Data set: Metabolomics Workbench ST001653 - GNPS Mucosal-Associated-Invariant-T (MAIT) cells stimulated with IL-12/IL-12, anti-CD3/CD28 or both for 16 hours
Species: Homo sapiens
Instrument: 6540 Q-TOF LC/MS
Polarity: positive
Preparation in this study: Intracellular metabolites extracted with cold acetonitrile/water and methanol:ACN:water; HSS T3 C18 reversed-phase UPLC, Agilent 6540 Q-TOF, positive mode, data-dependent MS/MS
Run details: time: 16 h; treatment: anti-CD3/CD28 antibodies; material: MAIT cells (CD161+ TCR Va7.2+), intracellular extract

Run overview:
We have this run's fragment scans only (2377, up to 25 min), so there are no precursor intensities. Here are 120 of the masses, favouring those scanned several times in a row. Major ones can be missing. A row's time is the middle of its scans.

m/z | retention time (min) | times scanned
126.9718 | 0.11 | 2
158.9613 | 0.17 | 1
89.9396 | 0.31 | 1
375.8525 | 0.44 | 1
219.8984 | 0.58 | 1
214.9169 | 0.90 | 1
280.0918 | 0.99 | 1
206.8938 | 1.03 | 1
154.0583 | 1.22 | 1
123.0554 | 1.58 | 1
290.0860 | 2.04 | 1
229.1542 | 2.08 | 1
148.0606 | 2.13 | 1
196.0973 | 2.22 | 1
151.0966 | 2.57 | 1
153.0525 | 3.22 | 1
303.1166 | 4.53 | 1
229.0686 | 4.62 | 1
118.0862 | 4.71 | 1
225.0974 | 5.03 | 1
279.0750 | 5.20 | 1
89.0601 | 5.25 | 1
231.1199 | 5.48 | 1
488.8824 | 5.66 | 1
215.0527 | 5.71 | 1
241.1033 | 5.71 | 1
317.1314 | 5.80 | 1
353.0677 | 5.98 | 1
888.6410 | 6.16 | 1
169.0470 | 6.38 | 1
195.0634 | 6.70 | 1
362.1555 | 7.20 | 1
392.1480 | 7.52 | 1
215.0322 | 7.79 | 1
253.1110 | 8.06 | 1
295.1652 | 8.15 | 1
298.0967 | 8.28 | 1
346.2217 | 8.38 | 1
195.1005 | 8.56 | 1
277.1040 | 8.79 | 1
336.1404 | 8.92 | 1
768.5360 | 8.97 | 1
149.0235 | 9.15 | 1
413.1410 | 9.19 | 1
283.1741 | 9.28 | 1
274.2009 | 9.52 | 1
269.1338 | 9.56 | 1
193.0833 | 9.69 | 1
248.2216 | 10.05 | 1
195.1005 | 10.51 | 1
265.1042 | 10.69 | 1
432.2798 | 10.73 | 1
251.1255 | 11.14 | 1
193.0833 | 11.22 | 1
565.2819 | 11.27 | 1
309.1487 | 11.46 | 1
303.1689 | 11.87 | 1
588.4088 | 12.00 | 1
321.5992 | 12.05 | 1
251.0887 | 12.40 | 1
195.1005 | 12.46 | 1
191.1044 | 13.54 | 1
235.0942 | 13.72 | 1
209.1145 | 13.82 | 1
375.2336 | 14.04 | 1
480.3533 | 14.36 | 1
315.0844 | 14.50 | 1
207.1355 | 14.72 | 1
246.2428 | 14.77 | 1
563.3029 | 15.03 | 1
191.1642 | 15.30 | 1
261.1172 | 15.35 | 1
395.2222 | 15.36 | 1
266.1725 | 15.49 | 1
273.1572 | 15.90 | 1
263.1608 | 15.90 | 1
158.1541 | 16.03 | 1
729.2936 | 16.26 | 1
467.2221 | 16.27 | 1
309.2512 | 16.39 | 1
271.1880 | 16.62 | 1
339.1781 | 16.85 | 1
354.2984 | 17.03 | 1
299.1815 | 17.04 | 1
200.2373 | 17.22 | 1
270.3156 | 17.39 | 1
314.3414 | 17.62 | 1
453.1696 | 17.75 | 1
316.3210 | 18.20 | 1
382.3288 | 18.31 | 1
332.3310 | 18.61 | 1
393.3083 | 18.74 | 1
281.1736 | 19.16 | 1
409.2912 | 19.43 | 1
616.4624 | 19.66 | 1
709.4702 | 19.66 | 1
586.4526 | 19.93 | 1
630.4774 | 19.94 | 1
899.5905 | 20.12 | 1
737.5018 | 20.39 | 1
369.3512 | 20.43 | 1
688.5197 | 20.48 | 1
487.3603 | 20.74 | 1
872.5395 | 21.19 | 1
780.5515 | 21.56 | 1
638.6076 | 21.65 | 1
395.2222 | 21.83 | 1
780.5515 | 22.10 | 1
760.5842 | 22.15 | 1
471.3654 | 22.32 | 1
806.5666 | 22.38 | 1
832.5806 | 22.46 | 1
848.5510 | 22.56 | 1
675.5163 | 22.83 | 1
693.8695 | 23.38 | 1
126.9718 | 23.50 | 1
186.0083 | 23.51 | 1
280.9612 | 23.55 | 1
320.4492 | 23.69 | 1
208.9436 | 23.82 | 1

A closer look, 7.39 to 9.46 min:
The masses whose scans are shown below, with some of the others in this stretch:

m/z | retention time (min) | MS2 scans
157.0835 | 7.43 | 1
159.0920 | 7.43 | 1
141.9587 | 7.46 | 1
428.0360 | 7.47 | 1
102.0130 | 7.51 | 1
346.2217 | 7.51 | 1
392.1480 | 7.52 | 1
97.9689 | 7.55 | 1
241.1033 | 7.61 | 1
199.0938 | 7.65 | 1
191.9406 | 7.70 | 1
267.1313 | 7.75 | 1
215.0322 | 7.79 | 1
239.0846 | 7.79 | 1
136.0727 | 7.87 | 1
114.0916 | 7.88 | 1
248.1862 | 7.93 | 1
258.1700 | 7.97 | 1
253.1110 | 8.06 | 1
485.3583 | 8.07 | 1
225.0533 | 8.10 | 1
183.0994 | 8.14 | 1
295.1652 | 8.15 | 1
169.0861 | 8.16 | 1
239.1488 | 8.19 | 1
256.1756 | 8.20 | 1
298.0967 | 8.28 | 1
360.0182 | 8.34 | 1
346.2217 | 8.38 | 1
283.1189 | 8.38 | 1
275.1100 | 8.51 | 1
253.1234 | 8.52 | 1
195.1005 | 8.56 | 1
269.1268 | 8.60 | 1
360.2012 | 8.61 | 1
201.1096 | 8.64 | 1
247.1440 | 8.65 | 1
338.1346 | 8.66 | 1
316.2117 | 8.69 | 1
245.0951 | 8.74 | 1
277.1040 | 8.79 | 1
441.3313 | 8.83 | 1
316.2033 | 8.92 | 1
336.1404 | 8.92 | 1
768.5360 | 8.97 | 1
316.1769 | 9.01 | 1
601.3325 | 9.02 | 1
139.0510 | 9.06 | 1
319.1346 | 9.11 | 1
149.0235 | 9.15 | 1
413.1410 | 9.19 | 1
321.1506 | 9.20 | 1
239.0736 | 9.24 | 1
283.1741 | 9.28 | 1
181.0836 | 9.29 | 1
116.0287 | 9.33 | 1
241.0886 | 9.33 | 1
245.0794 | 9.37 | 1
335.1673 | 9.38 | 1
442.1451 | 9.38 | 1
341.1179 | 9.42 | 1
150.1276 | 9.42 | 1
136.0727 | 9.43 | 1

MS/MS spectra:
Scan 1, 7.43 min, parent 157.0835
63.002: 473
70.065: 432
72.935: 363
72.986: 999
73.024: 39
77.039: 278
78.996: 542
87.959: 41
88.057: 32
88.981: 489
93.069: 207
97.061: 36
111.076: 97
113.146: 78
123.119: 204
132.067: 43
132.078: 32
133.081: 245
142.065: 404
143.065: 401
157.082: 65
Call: By mass alone: 93.069 C7H9+. Formula: undetermined. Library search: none.

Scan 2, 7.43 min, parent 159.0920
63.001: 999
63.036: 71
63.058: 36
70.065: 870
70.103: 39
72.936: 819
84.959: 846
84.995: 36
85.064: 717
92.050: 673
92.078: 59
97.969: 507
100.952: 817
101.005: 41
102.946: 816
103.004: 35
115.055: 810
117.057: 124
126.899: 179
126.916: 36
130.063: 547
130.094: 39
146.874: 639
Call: Ion formula probably C10H11N2+. A better scan would help confirm this. Much of the strong signal is not assigned to this ion.

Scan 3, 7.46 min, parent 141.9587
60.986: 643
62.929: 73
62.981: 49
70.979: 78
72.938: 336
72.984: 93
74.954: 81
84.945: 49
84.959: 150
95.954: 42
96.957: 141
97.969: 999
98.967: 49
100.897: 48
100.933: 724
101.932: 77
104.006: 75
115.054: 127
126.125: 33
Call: Likely inorganic or metal-containing ion. (p = 0.80)

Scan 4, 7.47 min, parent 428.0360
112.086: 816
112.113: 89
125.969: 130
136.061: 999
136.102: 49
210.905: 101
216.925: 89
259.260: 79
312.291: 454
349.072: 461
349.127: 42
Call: [M+H]+ of C10H15N5O10P2; a weak lead is Adenosine 3',5'-diphosphate, Nc1ncnc2c1ncn2C1OC(COP(=O)(O)O)C(OP(=O)(O)O)C1O or something close to it. (p = 0.54). Class: Purine nucleotides.
Ranked candidates for C10H15N5O10P2 [M+H]+:
- Adenosine 3',5'-diphosphate, Nc1ncnc2c1ncn2C1OC(COP(=O)(O)O)C(OP(=O)(O)O)C1O, p=34%
- Adenosine 5'-diphosphate, Nc1ncnc2c1ncn2C1OC(COP(=O)(O)OP(=O)(O)O)C(O)C1O, p=6%
- adenosine-2'-5'-diphosphate, Nc1ncnc2c1ncn2C1OC(COP(=O)(O)O)C(O)C1OP(=O)(O)O, p=6%
- not listed, p=54%
Assigned peaks:
- m/z 112.086 C5H10N3+
- m/z 112.113 C7H14N+

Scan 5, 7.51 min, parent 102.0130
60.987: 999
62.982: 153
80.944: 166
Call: Likely inorganic or metal-containing ion. A better scan would help confirm this. (p = 0.78)

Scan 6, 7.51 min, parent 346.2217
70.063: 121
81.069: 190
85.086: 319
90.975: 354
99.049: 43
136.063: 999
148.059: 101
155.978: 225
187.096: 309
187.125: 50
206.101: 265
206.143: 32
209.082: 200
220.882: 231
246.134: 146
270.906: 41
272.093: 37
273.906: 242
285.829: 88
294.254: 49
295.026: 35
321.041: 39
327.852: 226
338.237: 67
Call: Ion formula probably C17H32NO6+. A better scan would help confirm this. Much of the strong signal is not assigned to this ion.

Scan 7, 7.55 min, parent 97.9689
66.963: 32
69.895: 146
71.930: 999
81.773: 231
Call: Likely inorganic or metal-containing ion. A better scan would help confirm this. (p = 0.72)

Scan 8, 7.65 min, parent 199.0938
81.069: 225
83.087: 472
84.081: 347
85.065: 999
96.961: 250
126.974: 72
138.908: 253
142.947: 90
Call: By mass alone: 85.065 C5H9O+, 81.069 C6H9+. Formula: undetermined. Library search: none.

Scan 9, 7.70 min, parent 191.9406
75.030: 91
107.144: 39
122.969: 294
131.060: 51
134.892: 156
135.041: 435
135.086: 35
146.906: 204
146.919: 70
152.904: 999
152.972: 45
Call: Likely inorganic or metal-containing ion. (p = 0.65)

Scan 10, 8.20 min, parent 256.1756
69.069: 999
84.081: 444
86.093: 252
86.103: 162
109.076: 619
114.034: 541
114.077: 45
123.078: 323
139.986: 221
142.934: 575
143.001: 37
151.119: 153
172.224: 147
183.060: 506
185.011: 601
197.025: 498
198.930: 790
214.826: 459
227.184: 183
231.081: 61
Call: By mass alone: 109.076 C6H9N2+, 84.081 C5H10N+. Formula: undetermined. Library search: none.

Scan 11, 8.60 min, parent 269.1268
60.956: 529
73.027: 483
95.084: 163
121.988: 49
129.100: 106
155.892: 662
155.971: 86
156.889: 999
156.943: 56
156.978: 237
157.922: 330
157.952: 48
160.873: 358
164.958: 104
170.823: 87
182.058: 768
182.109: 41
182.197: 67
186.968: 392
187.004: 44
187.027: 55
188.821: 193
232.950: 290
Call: Ion formula probably C14H18N2NaO2+. Another ion of the same compound would help confirm this. Much of the strong signal is not assigned to this ion.

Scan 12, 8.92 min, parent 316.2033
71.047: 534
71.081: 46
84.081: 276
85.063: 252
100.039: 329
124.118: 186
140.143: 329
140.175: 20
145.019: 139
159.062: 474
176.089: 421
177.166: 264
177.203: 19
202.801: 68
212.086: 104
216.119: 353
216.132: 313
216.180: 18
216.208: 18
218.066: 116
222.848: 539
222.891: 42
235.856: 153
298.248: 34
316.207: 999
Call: By mass alone: 140.143 C9H18N+, 100.039 C4H6NO2+, 84.081 C5H10N+. Formula: undetermined. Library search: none.

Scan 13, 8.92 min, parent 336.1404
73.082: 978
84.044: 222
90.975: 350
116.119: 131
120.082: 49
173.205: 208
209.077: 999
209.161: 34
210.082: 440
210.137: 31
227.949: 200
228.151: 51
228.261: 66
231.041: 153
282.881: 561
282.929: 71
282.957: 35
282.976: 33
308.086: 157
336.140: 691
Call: By mass alone: 116.119 C5H14N3+, 84.044 C4H6NO+. Formula: undetermined. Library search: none.

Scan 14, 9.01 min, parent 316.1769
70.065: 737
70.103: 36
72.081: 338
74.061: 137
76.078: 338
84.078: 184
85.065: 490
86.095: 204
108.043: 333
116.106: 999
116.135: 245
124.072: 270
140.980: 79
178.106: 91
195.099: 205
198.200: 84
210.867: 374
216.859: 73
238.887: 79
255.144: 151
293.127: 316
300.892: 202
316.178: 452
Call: By mass alone: 85.065 C5H9O+, 72.081 C4H10N+, 70.065 C4H8N+. Formula: undetermined. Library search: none.

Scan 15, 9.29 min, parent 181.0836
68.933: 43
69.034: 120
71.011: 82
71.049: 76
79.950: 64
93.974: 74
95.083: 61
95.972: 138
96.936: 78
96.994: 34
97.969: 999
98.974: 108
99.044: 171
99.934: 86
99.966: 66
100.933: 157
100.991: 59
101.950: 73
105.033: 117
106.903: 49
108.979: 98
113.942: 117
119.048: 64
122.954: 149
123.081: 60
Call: By mass alone: 99.044 C5H7O2+, 69.034 C4H5O+. Formula: undetermined. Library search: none.

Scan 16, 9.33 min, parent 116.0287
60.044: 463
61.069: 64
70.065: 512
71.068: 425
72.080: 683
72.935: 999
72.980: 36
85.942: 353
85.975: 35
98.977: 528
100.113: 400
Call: Formula: undetermined. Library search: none.

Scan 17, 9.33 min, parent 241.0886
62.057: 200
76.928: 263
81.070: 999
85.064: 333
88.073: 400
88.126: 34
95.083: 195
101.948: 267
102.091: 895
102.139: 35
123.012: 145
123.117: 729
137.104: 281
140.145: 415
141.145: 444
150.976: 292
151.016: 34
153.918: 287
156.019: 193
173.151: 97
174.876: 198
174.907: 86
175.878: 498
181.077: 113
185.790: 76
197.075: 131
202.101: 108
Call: By mass alone: 123.117 C9H15+, 81.070 C6H9+. Formula: undetermined. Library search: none.

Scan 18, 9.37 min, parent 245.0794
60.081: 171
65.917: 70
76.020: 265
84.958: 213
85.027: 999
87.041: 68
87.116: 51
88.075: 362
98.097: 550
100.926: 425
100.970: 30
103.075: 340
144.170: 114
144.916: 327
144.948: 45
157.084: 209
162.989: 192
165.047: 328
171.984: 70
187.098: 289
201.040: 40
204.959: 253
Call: Ion formula C12H14NaO4+; adduct and structure open. A better scan would help confirm this. Much of the strong signal is not assigned to this ion.

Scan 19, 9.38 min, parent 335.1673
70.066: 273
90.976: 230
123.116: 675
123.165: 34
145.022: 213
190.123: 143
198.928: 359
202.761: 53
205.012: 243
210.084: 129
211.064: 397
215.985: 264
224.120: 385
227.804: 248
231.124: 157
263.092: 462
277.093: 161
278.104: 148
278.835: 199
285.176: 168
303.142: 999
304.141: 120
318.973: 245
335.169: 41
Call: Neutral losses: CH4O to 303.142. By mass alone: 123.116 C9H15+, 70.066 C4H8N+. Formula: undetermined. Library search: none.

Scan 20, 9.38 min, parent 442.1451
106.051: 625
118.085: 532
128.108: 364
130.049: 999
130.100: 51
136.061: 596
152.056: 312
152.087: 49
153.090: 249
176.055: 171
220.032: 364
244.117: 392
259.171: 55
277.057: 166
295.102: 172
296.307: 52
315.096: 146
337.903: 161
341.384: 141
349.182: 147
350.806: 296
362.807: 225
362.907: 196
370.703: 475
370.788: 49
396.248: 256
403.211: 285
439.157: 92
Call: By mass alone: 128.108 C7H14NO+, 118.085 C5H12NO2+, 106.051 C3H8NO3+. Formula: undetermined. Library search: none.

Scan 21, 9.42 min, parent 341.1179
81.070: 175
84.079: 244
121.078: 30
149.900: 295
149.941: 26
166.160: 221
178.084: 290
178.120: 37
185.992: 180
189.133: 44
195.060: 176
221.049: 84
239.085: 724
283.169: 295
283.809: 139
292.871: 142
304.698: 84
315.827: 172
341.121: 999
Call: Neutral losses: C6H10O4 to 195.060. By mass alone: 81.070 C6H9+. Formula: undetermined. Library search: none.

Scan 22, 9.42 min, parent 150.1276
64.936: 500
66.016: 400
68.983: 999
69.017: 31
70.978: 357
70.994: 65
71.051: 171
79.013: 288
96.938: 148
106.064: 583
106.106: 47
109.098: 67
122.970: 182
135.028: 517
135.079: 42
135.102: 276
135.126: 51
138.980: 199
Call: Ion formula probably C10H16N+. Much of the strong signal is not assigned to this ion.

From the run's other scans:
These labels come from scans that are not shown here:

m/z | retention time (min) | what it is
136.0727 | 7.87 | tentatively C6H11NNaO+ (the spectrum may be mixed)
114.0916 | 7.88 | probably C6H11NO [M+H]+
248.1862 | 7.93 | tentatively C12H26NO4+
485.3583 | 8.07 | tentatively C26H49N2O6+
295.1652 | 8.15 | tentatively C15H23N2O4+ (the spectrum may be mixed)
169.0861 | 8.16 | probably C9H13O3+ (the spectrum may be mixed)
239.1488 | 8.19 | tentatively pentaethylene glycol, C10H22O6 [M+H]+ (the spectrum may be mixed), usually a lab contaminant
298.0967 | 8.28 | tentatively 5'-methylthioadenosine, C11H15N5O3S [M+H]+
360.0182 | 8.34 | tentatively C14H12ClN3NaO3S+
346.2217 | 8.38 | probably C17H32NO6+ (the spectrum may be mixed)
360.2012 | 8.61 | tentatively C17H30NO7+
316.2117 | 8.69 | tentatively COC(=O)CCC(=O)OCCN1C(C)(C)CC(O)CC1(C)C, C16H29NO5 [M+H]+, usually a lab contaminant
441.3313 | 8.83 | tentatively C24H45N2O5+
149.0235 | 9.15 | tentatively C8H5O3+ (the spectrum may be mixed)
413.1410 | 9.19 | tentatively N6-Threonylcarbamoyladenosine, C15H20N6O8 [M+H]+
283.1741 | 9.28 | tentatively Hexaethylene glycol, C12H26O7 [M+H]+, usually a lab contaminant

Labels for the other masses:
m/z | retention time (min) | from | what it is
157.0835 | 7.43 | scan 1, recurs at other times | unassigned (perhaps background, or a peak's tail)
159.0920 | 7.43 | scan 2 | tentatively C10H11N2+ (the spectrum may be mixed)
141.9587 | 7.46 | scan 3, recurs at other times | probably an inorganic or metal-containing ion (perhaps background, or a peak's tail)
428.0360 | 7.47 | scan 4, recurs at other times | tentatively Adenosine 3',5'-diphosphate or an isomer, C10H15N5O10P2 [M+H]+ (perhaps background, or a peak's tail)
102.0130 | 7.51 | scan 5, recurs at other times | probably an inorganic or metal-containing ion (perhaps background, or a peak's tail)
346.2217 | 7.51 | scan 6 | tentatively C17H32NO6+ (the spectrum may be mixed)
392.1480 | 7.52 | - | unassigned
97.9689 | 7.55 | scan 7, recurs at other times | probably an inorganic or metal-containing ion (perhaps background, or a peak's tail)
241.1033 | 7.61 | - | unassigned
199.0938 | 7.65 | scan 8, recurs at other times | unassigned (perhaps background, or a peak's tail)
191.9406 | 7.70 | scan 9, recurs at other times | probably an inorganic or metal-containing ion (perhaps background, or a peak's tail)
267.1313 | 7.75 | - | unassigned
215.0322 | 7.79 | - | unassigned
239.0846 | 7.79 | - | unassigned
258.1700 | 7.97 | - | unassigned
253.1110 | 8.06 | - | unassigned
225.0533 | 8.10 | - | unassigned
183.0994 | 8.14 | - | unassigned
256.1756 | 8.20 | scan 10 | unassigned
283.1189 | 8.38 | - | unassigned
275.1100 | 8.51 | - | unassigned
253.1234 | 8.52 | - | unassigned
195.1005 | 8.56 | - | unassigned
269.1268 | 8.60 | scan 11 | tentatively C14H18N2NaO2+ (the spectrum may be mixed)
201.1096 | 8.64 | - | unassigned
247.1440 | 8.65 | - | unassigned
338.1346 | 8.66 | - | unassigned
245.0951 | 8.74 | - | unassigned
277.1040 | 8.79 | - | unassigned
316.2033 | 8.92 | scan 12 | unassigned
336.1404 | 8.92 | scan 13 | unassigned
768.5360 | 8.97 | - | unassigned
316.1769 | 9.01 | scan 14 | unassigned
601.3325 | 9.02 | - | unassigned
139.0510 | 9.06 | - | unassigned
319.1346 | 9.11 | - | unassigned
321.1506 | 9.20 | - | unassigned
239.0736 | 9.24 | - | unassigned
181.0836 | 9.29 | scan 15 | unassigned
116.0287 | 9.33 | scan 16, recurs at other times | unassigned (perhaps background, or a peak's tail)
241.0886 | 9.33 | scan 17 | unassigned
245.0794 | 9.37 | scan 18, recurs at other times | probably C12H14NaO4+ (the spectrum may be mixed) (perhaps background, or a peak's tail)
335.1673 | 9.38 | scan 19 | unassigned
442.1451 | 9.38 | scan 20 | unassigned
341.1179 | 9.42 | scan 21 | unassigned
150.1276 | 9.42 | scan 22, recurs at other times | tentatively C10H16N+ (the spectrum may be mixed) (perhaps background, or a peak's tail)
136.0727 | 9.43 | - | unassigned